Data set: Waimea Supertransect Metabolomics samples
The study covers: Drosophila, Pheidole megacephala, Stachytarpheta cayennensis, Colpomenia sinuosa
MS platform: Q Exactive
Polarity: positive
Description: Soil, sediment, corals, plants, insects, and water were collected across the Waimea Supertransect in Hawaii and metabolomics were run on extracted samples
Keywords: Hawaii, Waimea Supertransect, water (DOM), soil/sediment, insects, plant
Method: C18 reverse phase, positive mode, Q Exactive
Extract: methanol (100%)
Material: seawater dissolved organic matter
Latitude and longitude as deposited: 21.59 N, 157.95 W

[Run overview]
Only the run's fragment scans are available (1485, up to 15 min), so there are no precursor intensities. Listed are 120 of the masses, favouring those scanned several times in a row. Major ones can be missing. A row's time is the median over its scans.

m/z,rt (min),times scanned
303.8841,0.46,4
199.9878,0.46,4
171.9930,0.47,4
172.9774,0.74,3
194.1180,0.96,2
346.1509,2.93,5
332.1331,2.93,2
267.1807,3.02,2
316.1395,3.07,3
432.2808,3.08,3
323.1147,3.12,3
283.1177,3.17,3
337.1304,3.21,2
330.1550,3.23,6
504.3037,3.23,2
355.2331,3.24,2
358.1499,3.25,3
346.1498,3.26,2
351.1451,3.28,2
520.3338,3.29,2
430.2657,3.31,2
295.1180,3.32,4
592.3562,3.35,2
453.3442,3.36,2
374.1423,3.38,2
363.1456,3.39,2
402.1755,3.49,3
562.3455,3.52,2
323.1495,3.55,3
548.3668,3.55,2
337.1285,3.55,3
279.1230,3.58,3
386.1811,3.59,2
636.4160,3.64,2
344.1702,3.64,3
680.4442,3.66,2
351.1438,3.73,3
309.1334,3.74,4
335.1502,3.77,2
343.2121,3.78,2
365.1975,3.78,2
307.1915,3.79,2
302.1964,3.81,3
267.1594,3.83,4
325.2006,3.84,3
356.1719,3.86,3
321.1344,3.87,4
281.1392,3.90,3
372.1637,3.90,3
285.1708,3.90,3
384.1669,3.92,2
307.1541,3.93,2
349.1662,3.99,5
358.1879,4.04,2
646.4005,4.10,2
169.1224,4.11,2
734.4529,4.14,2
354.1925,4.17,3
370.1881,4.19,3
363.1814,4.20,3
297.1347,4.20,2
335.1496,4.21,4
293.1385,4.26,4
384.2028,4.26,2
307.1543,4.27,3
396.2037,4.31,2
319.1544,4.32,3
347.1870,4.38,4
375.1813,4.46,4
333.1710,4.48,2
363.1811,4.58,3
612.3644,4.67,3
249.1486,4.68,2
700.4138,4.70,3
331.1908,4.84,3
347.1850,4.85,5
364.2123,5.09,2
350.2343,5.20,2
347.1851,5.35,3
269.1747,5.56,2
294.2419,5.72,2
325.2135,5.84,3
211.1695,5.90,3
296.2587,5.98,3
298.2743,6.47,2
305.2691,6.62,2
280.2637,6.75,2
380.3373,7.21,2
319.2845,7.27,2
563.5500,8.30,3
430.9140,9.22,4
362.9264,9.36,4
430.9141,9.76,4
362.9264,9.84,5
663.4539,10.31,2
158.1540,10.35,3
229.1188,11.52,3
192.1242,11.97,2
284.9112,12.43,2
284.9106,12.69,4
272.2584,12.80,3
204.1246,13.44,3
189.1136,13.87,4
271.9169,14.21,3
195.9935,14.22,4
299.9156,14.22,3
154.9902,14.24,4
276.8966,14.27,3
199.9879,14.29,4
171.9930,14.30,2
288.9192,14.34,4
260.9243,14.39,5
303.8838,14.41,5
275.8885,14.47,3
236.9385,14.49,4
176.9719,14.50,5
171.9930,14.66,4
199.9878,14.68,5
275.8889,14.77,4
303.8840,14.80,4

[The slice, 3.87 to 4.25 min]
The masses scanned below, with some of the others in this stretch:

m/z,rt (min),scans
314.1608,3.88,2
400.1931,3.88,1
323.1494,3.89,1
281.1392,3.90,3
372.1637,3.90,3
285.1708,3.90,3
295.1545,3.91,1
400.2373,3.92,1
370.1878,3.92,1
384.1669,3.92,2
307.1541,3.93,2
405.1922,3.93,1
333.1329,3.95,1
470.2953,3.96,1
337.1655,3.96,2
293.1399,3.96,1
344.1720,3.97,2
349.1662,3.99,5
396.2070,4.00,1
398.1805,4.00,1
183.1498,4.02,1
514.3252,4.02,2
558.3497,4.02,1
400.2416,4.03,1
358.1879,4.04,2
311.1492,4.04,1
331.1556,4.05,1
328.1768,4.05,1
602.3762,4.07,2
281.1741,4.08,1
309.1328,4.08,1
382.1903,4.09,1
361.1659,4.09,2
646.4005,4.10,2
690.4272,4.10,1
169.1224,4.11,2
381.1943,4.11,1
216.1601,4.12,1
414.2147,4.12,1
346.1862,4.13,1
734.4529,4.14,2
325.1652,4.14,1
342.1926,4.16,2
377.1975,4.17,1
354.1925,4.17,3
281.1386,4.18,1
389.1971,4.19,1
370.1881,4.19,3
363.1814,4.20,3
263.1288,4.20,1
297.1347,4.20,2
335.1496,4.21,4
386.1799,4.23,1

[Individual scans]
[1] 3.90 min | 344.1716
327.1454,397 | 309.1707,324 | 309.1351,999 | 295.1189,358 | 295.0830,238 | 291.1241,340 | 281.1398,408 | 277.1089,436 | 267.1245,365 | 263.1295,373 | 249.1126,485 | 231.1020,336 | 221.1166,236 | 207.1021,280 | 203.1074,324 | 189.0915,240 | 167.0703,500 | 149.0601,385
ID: Likely formula C16H22O7 ([M+NH4]+, ion C16H26NO7+). (p = 0.94).
Peaks:
- 149.0601 = C9H9O2+
- 167.0703 = C9H11O3+
- 189.0915 = C12H13O2+
- 203.1074 = C13H15O2+
- 207.1021 = C12H15O3+
- 231.1020 = C14H15O3+
- 249.1126 = C14H17O4+
- 263.1295 = C15H19O4+
- 267.1245 = C14H19O5+ (loss of C2H7NO2)
- 277.1089 = C15H17O5+
- 281.1398 = C15H21O5+ (loss of CH5NO2)
- 291.1241 = C16H19O5+ (loss of 2 H2O + NH3)
- 295.1189 = C15H19O6+
- 309.1351 = C16H21O6+ (loss of H2O + NH3)
- 327.1454 = C16H23O7+ (loss of NH3)

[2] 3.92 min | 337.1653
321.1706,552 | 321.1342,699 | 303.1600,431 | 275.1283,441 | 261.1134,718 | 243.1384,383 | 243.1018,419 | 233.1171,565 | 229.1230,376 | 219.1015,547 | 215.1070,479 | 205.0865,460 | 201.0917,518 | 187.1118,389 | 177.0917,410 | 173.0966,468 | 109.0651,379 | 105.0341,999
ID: The ion is C18H25O6+. (p = 0.98).
Peaks:
- 105.0341 = C7H5O+
- 109.0651 = C7H9O+
- 173.0966 = C12H13O+
- 177.0917 = C11H13O2+
- 187.1118 = C13H15O+
- 201.0917 = C13H13O2+
- 205.0865 = C12H13O3+
- 215.1070 = C14H15O2+
- 229.1230 = C15H17O2+
- 243.1018 = C15H15O3+
- 243.1384 = C16H19O2+ (loss of C2H6O4)
- 261.1134 = C15H17O4+ (loss of C3H8O2)
- 275.1283 = C16H19O4+ (loss of C2H6O2)
- 321.1342 = C17H21O6+ (loss of CH4)

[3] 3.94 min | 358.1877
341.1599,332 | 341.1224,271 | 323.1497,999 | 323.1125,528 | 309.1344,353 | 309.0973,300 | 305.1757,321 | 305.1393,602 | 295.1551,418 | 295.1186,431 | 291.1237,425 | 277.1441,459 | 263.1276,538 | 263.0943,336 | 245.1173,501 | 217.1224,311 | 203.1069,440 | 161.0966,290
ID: Likely formula C17H24O7 ([M+NH4]+, ion C17H28NO7+). (p = 0.98). Class: Prenol lipids.
Peaks:
- 161.0966 = C11H13O+
- 217.1224 = C14H17O2+
- 245.1173 = C15H17O3+
- 277.1441 = C16H21O4+
- 291.1237 = C16H19O5+
- 295.1186 = C15H19O6+
- 295.1551 = C16H23O5+ (loss of CH5NO2)
- 305.1393 = C17H21O5+ (loss of 2 H2O + NH3)
- 309.1344 = C16H21O6+
- 323.1497 = C17H23O6+ (loss of H2O + NH3)
- 341.1599 = C17H25O7+ (loss of NH3)

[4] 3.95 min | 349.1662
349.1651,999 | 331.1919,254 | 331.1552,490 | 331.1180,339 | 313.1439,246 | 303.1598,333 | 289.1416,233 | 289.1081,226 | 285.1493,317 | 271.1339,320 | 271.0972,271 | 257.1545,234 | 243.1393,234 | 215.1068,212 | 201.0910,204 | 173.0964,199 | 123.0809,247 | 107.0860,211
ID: Likely formula C19H24O6 ([M+H]+, ion C19H25O6+). (p = 0.83).
Peaks:
- 107.0860 = C8H11+
- 123.0809 = C8H11O+
- 173.0964 = C12H13O+
- 201.0910 = C13H13O2+
- 215.1068 = C14H15O2+
- 243.1393 = C16H19O2+
- 257.1545 = C17H21O2+ (loss of C2H4O4)
- 271.0972 = C16H15O4+
- 271.1339 = C17H19O3+ (loss of C2H6O3)
- 285.1493 = C18H21O3+ (loss of CH2O2 + H2O)
- 289.1081 = C16H17O5+ (loss of C3H8O)
- 303.1598 = C18H23O4+ (loss of CH2O2)
- 313.1439 = C19H21O4+ (loss of 2 H2O)
- 331.1552 = C19H23O5+ (loss of H2O)
- 349.1651 = C19H25O6+ (precursor)

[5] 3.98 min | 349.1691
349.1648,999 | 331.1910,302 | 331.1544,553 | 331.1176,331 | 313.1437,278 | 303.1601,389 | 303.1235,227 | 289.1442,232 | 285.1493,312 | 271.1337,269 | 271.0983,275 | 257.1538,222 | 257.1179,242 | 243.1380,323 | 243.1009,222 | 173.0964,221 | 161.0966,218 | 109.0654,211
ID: Likely calcium adduct ion: CaC15H32NO3Cl+. (p = 0.56)

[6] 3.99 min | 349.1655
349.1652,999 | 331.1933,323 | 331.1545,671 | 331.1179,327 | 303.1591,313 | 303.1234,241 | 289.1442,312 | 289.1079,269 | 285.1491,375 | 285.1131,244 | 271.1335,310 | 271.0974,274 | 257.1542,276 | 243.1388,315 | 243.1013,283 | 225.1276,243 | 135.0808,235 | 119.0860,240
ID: Likely formula C19H24O6 ([M+H]+, ion C19H25O6+). (p = 0.72).
Peaks:
- 119.0860 = C9H11+
- 135.0808 = C9H11O+
- 225.1276 = C16H17O+
- 243.1388 = C16H19O2+
- 257.1542 = C17H21O2+ (loss of C2H4O4)
- 271.0974 = C16H15O4+
- 271.1335 = C17H19O3+ (loss of C2H6O3)
- 285.1131 = C17H17O4+
- 285.1491 = C18H21O3+ (loss of CH2O2 + H2O)
- 289.1079 = C16H17O5+ (loss of C3H8O)
- 289.1442 = C17H21O4+ (loss of C2H4O2)
- 303.1234 = C17H19O5+ (loss of C2H6O)
- 303.1591 = C18H23O4+ (loss of CH2O2)
- 331.1545 = C19H23O5+ (loss of H2O)
- 349.1652 = C19H25O6+ (precursor)
Structure candidates for C19H24O6 [M+H]+, most likely first:
- Eurycomalactone, CC1=CC(=O)C(O)C2(C)C1CC(=O)C1(C)C3C(=O)OC(C3C)C(O)C12: 7%
- C=C(C)C1CC=C2C(=O)OC(CC3(C)CC(=O)C(CC(=O)C1)O3)C2O: 7%
- Eremantholide A, CC1=CC2OC(=O)C3(C)C2C(CC2(C)OC1=CC2=O)OC3(O)C(C)C: 7%
- Abyssomicin I, CC1CCC(=O)C2=C3OC4(C)C(C)CC3(OC2=O)C(C=CC1O)C4O: 5%
- other: 74%

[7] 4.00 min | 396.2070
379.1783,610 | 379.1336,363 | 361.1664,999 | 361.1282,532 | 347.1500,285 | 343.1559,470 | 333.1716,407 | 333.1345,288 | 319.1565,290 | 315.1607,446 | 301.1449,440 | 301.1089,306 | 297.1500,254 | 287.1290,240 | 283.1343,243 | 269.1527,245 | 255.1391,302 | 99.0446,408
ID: Small ions: 99.0446 C5H7O2+. No confident formula. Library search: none.

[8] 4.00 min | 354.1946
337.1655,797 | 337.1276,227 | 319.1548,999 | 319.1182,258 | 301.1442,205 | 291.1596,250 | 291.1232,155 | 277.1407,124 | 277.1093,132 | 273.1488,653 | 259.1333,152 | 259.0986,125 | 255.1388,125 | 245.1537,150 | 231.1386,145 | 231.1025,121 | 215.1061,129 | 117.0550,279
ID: Small ions: 117.0550 C5H9O3+. No confident formula. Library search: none.

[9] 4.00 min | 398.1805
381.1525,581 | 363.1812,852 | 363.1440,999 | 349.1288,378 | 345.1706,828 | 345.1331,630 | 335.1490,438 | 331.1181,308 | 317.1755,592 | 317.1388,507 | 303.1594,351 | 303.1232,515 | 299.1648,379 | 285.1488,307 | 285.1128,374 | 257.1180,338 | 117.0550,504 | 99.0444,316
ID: Likely formula C19H24O8 ([M+NH4]+, ion C19H28NO8+). (p = 0.95).
Peaks:
- 99.0444 = C5H7O2+
- 117.0550 = C5H9O3+
- 257.1180 = C16H17O3+
- 285.1128 = C17H17O4+
- 285.1488 = C18H21O3+
- 303.1232 = C17H19O5+
- 303.1594 = C18H23O4+ (loss of CH5NO4)
- 317.1388 = C18H21O5+
- 331.1181 = C18H19O6+
- 335.1490 = C18H23O6+ (loss of CH5NO2)
- 349.1288 = C18H21O7+
- 363.1440 = C19H23O7+ (loss of H2O + NH3)

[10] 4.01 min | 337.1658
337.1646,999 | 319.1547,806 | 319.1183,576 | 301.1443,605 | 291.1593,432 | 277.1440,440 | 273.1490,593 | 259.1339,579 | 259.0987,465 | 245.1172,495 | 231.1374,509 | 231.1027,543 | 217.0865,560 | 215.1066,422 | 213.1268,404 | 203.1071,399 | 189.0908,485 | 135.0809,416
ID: Best ion formula, uncertain: C18H25O6+. (p = 0.63).
Peaks:
- 135.0809 = C9H11O+
- 203.1071 = C13H15O2+
- 217.0865 = C13H13O3+
- 231.1027 = C14H15O3+
- 245.1172 = C15H17O3+ (loss of C3H8O3)
- 259.0987 = C15H15O4+
- 259.1339 = C16H19O3+ (loss of C2H6O3)
- 273.1490 = C17H21O3+ (loss of CH2O2 + H2O)
- 277.1440 = C16H21O4+ (loss of C2H4O2)
- 291.1593 = C17H23O4+ (loss of CH2O2)
- 301.1443 = C18H21O4+ (loss of 2 H2O)
- 319.1547 = C18H23O5+ (loss of H2O)
- 337.1646 = C18H25O6+ (precursor)

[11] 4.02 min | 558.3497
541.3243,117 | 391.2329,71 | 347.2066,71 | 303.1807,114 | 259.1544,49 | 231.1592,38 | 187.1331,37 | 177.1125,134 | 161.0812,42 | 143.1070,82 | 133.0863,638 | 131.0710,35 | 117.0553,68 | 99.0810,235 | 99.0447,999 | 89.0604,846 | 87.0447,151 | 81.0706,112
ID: Likely formula C25H48O12 ([M+NH4]+, ion C25H52NO12+). (p = 0.99).
Peaks:
- 81.0706 = C6H9+
- 87.0447 = C4H7O2+
- 89.0604 = C4H9O2+
- 99.0447 = C5H7O2+
- 99.0810 = C6H11O+
- 117.0553 = C5H9O3+
- 133.0863 = C6H13O3+
- 143.1070 = C8H15O2+
- 161.0812 = C7H13O4+
- 177.1125 = C8H17O4+
- 259.1544 = C13H23O5+
- 303.1807 = C15H27O6+
- 541.3243 = C25H49O12+ (loss of NH3)

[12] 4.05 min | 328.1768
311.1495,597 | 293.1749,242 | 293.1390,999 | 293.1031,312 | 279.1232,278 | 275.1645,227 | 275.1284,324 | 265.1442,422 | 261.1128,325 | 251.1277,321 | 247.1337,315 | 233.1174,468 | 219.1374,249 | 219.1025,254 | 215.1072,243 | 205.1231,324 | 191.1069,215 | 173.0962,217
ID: Likely formula C16H22O6 ([M+NH4]+, ion C16H26NO6+). (p = 0.98).
Peaks:
- 173.0962 = C12H13O+
- 191.1069 = C12H15O2+
- 205.1231 = C13H17O2+
- 215.1072 = C14H15O2+
- 219.1025 = C13H15O3+
- 233.1174 = C14H17O3+
- 247.1337 = C15H19O3+
- 251.1277 = C14H19O4+ (loss of C2H7NO2)
- 261.1128 = C15H17O4+
- 265.1442 = C15H21O4+ (loss of CH5NO2)
- 275.1284 = C16H19O4+ (loss of 2 H2O + NH3)
- 279.1232 = C15H19O5+
- 293.1390 = C16H21O5+ (loss of H2O + NH3)
- 311.1495 = C16H23O6+ (loss of NH3)

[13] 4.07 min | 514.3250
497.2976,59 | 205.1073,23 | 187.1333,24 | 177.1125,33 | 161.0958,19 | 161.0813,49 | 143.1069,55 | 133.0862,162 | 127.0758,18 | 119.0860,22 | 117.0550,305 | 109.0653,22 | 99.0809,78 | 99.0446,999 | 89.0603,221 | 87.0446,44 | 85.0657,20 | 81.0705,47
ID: Likely formula C23H44O11 ([M+NH4]+, ion C23H48NO11+). (p = 0.93).
Peaks:
- 81.0705 = C6H9+
- 87.0446 = C4H7O2+
- 89.0603 = C4H9O2+
- 99.0446 = C5H7O2+
- 99.0809 = C6H11O+
- 117.0550 = C5H9O3+
- 133.0862 = C6H13O3+
- 143.1069 = C8H15O2+
- 161.0813 = C7H13O4+
- 497.2976 = C23H45O11+ (loss of NH3)

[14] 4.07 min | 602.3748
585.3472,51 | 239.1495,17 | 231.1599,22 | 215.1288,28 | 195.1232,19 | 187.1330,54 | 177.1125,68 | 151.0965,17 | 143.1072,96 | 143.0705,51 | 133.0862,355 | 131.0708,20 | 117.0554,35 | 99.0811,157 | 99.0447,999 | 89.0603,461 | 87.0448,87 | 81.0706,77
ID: Likely formula C27H52O13 ([M+NH4]+, ion C27H56NO13+). (p = 1.00).
Peaks:
- 81.0706 = C6H9+
- 87.0448 = C4H7O2+
- 89.0603 = C4H9O2+
- 99.0447 = C5H7O2+
- 99.0811 = C6H11O+
- 133.0862 = C6H13O3+
- 143.0705 = C7H11O3+
- 143.1072 = C8H15O2+
- 177.1125 = C8H17O4+
- 187.1330 = C10H19O3+

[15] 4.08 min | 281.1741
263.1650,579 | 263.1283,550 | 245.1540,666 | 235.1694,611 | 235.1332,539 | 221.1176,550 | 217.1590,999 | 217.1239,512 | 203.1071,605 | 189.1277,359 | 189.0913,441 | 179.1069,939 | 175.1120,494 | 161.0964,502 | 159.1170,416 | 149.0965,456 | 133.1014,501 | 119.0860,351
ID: The ion is C16H25O4+. (p = 1.00).
Peaks:
- 119.0860 = C9H11+
- 133.1014 = C10H13+
- 149.0965 = C10H13O+
- 159.1170 = C12H15+
- 161.0964 = C11H13O+
- 175.1120 = C12H15O+
- 179.1069 = C11H15O2+
- 189.1277 = C13H17O+ (loss of C3H8O3)
- 203.1071 = C13H15O2+
- 217.1239 = C14H17O2+
- 217.1590 = C15H21O+ (loss of CH2O2 + H2O)
- 221.1176 = C13H17O3+ (loss of C3H8O)
- 235.1332 = C14H19O3+ (loss of C2H6O)
- 235.1694 = C15H23O2+ (loss of CH2O2)
- 245.1540 = C16H21O2+ (loss of 2 H2O)
- 263.1650 = C16H23O3+ (loss of H2O)

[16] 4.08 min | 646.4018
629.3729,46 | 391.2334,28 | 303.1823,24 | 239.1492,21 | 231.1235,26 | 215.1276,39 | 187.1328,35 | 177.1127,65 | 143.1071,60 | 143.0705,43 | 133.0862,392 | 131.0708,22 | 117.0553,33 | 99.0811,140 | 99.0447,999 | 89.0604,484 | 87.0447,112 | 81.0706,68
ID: Likely formula C29H56O14 ([M+NH4]+, ion C29H60NO14+). (p = 0.99). Class: Carboxylic acids and derivatives.
Peaks:
- 81.0706 = C6H9+
- 87.0447 = C4H7O2+
- 89.0604 = C4H9O2+
- 99.0447 = C5H7O2+
- 99.0811 = C6H11O+
- 133.0862 = C6H13O3+
- 143.0705 = C7H11O3+
- 143.1071 = C8H15O2+
- 177.1127 = C8H17O4+
Structure candidates for C29H56O14 [M+NH4]+, most likely first:
- C#CCOCCOCCOCCOCCOCCOCCOCCOCCOCCOCCOCCOCCOCCO: 21%
- other: 79%

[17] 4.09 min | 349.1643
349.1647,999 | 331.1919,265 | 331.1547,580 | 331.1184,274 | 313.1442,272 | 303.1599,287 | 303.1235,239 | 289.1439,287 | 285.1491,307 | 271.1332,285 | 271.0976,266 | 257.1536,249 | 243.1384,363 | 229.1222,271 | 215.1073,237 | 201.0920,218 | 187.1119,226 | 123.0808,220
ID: The ion is C19H25O6+. (p = 1.00).
Peaks:
- 123.0808 = C8H11O+
- 187.1119 = C13H15O+
- 201.0920 = C13H13O2+
- 215.1073 = C14H15O2+
- 243.1384 = C16H19O2+
- 257.1536 = C17H21O2+ (loss of C2H4O4)
- 271.0976 = C16H15O4+
- 271.1332 = C17H19O3+ (loss of C2H6O3)
- 285.1491 = C18H21O3+ (loss of CH2O2 + H2O)
- 289.1439 = C17H21O4+ (loss of C2H4O2)
- 303.1235 = C17H19O5+ (loss of C2H6O)
- 303.1599 = C18H23O4+ (loss of CH2O2)
- 313.1442 = C19H21O4+ (loss of 2 H2O)
- 331.1547 = C19H23O5+ (loss of H2O)
- 349.1647 = C19H25O6+ (precursor)

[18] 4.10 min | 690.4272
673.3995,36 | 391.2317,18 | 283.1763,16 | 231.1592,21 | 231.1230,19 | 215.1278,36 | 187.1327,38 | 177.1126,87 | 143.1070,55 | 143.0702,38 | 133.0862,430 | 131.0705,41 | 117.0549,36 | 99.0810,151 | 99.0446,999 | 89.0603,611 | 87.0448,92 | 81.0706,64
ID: Likely formula C31H60O15 ([M+NH4]+, ion C31H64NO15+). (p = 0.99). Class: Organooxygen compounds.
Peaks:
- 81.0706 = C6H9+
- 87.0448 = C4H7O2+
- 89.0603 = C4H9O2+
- 99.0446 = C5H7O2+
- 99.0810 = C6H11O+
- 131.0705 = C6H11O3+
- 133.0862 = C6H13O3+
- 143.1070 = C8H15O2+
- 177.1126 = C8H17O4+
Structure candidates for C31H60O15 [M+NH4]+, most likely first:
- C#CCOCCOCCOCCOCCOCCOCCOCCOCCOCCOCCOCCOCCOCCOCCO: 19%
- C=CC(=O)OCCOCCOCCOCCOCCOCCOCCOCCOCCOCCOCCOCCOCCOCC: 6%
- other: 75%

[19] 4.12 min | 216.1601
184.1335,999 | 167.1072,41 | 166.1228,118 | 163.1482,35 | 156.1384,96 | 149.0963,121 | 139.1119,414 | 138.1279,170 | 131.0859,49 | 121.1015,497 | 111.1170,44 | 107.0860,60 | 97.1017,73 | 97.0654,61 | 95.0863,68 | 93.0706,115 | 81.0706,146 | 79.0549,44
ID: Likely formula C11H21NO3 ([M+H]+, ion C11H22NO3+). (p = 1.00). Class: Fatty Acyls.
Peaks:
- 79.0549 = C6H7+
- 81.0706 = C6H9+
- 93.0706 = C7H9+
- 95.0863 = C7H11+
- 97.0654 = C6H9O+
- 97.1017 = C7H13+
- 107.0860 = C8H11+
- 111.1170 = C8H15+
- 121.1015 = C9H13+
- 131.0859 = C10H11+
- 138.1279 = C9H16N+ (loss of C2H6O3)
- 139.1119 = C9H15O+ (loss of C2H7NO2)
- 149.0963 = C10H13O+
- 156.1384 = C9H18NO+ (loss of C2H4O2)
- 166.1228 = C10H16NO+
- 167.1072 = C10H15O2+
- 184.1335 = C10H18NO2+ (loss of CH4O)

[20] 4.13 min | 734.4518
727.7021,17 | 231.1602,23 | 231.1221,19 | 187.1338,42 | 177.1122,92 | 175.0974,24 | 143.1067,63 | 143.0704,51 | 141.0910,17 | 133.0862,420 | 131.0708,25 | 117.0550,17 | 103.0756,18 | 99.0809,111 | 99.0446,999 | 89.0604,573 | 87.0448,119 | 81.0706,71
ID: Likely formula C33H64O16 ([M+NH4]+, ion C33H68NO16+). (p = 0.97).
Peaks:
- 81.0706 = C6H9+
- 87.0448 = C4H7O2+
- 89.0604 = C4H9O2+
- 99.0446 = C5H7O2+
- 99.0809 = C6H11O+
- 133.0862 = C6H13O3+
- 143.0704 = C7H11O3+
- 143.1067 = C8H15O2+
- 177.1122 = C8H17O4+
- 187.1338 = C10H19O3+

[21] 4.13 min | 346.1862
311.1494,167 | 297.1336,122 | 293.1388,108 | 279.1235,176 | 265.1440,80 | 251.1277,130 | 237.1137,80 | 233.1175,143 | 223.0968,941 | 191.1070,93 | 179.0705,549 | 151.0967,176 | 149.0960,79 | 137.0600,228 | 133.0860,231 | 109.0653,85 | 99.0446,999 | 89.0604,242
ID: Likely formula C16H24O7 ([M+NH4]+, ion C16H28NO7+). (p = 0.93).
Peaks:
- 89.0604 = C4H9O2+
- 99.0446 = C5H7O2+
- 109.0653 = C7H9O+
- 133.0860 = C6H13O3+
- 137.0600 = C8H9O2+
- 149.0960 = C10H13O+
- 151.0967 = C6H15O4+
- 179.0705 = C10H11O3+
- 233.1175 = C14H17O3+
- 237.1137 = C13H17O4+
- 251.1277 = C14H19O4+
- 265.1440 = C15H21O4+
- 279.1235 = C15H19O5+
- 293.1388 = C16H21O5+ (loss of 2 H2O + NH3)
- 297.1336 = C15H21O6+
- 311.1494 = C16H23O6+ (loss of H2O + NH3)
Structure candidates for C16H24O7 [M+NH4]+, most likely first:
- COc1ccc(OCCC(=O)OCCOCCOCCO)cc1 (in silico): 13%
- other: 87%

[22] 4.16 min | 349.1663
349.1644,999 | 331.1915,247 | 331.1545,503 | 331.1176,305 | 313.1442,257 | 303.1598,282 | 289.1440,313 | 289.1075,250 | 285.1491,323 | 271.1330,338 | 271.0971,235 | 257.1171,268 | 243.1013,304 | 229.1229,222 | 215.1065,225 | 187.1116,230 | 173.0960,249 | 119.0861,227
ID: Best ion formula, uncertain: C19H25O6+. This scan alone may not settle the call. (p = 0.68).
Peaks:
- 119.0861 = C9H11+
- 173.0960 = C12H13O+
- 229.1229 = C15H17O2+
- 271.0971 = C16H15O4+
- 271.1330 = C17H19O3+ (loss of C2H6O3)
- 285.1491 = C18H21O3+ (loss of CH2O2 + H2O)
- 289.1075 = C16H17O5+ (loss of C3H8O)
- 289.1440 = C17H21O4+ (loss of C2H4O2)
- 303.1598 = C18H23O4+ (loss of CH2O2)
- 313.1442 = C19H21O4+ (loss of 2 H2O)
- 331.1545 = C19H23O5+ (loss of H2O)
- 349.1644 = C19H25O6+ (precursor)

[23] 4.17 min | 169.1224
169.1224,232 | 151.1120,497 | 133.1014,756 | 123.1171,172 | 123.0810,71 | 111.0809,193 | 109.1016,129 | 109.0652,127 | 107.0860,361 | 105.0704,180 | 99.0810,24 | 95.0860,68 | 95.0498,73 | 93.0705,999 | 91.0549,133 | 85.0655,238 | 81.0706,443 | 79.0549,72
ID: The ion is C10H17O2+. (p = 1.00).
Peaks:
- 79.0549 = C6H7+ (loss of C4H10O2)
- 81.0706 = C6H9+ (loss of C4H8O2)
- 85.0655 = C5H9O+ (loss of C5H8O)
- 91.0549 = C7H7+
- 93.0705 = C7H9+ (loss of C3H8O2)
- 95.0498 = C6H7O+ (loss of C4H10O)
- 95.0860 = C7H11+ (loss of C3H6O2)
- 105.0704 = C8H9+
- 107.0860 = C8H11+ (loss of C2H6O2)
- 109.0652 = C7H9O+ (loss of C3H8O)
- 109.1016 = C8H13+ (loss of C2H4O2)
- 111.0809 = C7H11O+ (loss of C3H6O)
- 123.0810 = C8H11O+ (loss of C2H6O)
- 123.1171 = C9H15+ (loss of CH2O2)
- 133.1014 = C10H13+ (loss of 2 H2O)
- 151.1120 = C10H15O+ (loss of H2O)
- 169.1224 = C10H17O2+ (precursor)

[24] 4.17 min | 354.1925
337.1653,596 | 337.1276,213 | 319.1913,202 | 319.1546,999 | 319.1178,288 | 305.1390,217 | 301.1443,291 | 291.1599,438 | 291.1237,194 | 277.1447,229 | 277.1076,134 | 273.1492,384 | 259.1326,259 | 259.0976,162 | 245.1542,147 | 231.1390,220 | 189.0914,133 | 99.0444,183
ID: Likely formula C18H24O6 ([M+NH4]+, ion C18H28NO6+). (p = 0.98).
Peaks:
- 99.0444 = C5H7O2+
- 189.0914 = C12H13O2+
- 231.1390 = C15H19O2+
- 245.1542 = C16H21O2+
- 259.0976 = C15H15O4+
- 273.1492 = C17H21O3+
- 277.1076 = C15H17O5+
- 277.1447 = C16H21O4+ (loss of C2H7NO2)
- 291.1237 = C16H19O5+
- 291.1599 = C17H23O4+ (loss of CH5NO2)
- 301.1443 = C18H21O4+ (loss of 2 H2O + NH3)
- 305.1390 = C17H21O5+
- 319.1546 = C18H23O5+ (loss of H2O + NH3)
- 337.1653 = C18H25O6+ (loss of NH3)

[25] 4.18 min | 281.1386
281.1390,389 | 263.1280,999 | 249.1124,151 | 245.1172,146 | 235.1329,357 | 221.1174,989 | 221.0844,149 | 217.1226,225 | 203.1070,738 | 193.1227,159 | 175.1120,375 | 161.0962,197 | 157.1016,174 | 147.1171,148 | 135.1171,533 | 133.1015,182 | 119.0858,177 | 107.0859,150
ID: The ion is C15H21O5+. (p = 1.00).
Peaks:
- 107.0859 = C8H11+
- 119.0858 = C9H11+
- 133.1015 = C10H13+
- 135.1171 = C10H15+
- 147.1171 = C11H15+
- 157.1016 = C12H13+
- 161.0962 = C11H13O+
- 175.1120 = C12H15O+
- 193.1227 = C12H17O2+ (loss of C3H4O3)
- 203.1070 = C13H15O2+ (loss of C2H6O3)
- 217.1226 = C14H17O2+ (loss of CH2O2 + H2O)
- 221.1174 = C13H17O3+ (loss of C2H4O2)
- 235.1329 = C14H19O3+ (loss of CH2O2)
- 245.1172 = C15H17O3+ (loss of 2 H2O)
- 249.1124 = C14H17O4+ (loss of CH4O)
- 263.1280 = C15H19O4+ (loss of H2O)
- 281.1390 = C15H21O5+ (precursor)

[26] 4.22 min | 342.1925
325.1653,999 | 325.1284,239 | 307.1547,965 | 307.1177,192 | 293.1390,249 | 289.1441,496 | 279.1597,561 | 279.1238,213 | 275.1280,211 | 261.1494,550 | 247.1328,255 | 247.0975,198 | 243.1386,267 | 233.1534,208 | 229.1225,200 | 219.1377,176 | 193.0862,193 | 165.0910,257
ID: Likely formula C17H24O6 ([M+NH4]+, ion C17H28NO6+). (p = 0.97).
Peaks:
- 165.0910 = C10H13O2+
- 193.0862 = C11H13O3+
- 229.1225 = C15H17O2+
- 243.1386 = C16H19O2+
- 247.0975 = C14H15O4+
- 261.1494 = C16H21O3+
- 275.1280 = C16H19O4+
- 279.1238 = C15H19O5+
- 279.1597 = C16H23O4+ (loss of CH5NO2)
- 289.1441 = C17H21O4+ (loss of 2 H2O + NH3)
- 293.1390 = C16H21O5+
- 307.1547 = C17H23O5+ (loss of H2O + NH3)
- 325.1653 = C17H25O6+ (loss of NH3)

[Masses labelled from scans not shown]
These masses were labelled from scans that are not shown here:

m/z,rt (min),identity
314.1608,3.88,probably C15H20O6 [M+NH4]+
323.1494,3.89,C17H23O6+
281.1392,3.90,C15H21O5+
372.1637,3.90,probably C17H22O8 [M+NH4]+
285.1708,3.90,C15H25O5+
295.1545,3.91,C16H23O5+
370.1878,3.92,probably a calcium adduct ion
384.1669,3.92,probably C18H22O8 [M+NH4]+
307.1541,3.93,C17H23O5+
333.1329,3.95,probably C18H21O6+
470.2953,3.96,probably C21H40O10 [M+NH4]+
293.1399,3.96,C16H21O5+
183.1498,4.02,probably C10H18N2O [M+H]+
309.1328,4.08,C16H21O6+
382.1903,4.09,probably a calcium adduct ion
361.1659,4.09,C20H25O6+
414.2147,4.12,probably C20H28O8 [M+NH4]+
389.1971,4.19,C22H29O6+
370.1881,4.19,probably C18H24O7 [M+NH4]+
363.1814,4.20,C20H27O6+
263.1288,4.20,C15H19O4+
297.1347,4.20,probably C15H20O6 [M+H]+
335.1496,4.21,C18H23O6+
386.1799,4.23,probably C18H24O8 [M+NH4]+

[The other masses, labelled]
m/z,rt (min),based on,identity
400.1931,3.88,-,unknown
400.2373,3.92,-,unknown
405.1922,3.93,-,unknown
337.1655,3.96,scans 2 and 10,C18H25O6+
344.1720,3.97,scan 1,probably C16H22O7 [M+NH4]+
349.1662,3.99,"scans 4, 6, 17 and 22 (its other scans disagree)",probably C19H24O6 [M+H]+
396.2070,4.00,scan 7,unknown
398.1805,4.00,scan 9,probably C19H24O8 [M+NH4]+
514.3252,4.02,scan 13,"probably C23H44O11 [M+NH4]+, in a PEG-type series, so probably a contaminant"
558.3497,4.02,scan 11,"probably C25H48O12 [M+NH4]+, in a PEG-type series, so probably a contaminant"
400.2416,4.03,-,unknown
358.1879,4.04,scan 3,probably C17H24O7 [M+NH4]+
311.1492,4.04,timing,probably [M+H]+ of the molecule that gives 328.1768 (C16H22O6)
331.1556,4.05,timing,probably [M+H-H2O]+ of the molecule that gives 349.1662 (C19H24O6)
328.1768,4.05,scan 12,probably C16H22O6 [M+NH4]+
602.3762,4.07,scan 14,"probably C27H52O13 [M+NH4]+, in a PEG-type series, so probably a contaminant"
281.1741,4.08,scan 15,C16H25O4+
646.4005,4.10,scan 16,"probably C29H56O14 [M+NH4]+, in a PEG-type series, so probably a contaminant"
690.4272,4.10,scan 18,"probably C31H60O15 [M+NH4]+, in a PEG-type series, so probably a contaminant"
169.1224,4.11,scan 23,C10H17O2+
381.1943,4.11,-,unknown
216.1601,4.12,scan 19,probably C11H21NO3 [M+H]+
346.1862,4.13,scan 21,probably C16H24O7 [M+NH4]+
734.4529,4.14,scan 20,"probably C33H64O16 [M+NH4]+, in a PEG-type series, so probably a contaminant"
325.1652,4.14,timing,probably [M+H]+ of the molecule that gives 342.1926 (C17H24O6)
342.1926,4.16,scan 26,probably C17H24O6 [M+NH4]+
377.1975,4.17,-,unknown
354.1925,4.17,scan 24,probably C18H24O6 [M+NH4]+
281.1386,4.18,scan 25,C15H21O5+

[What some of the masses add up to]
- At 3.99 min, 2 masses probably come from one molecule, C19H24O6: 349.1662 [M+H]+ and 331.1556 [M+H-H2O]+.
- At 4.05 min, 2 masses probably come from one molecule, C16H22O6: 328.1768 [M+NH4]+ and 311.1492 [M+H]+.
- At 4.16 min, 2 masses probably come from one molecule, C17H24O6: 342.1926 [M+NH4]+ and 325.1652 [M+H]+.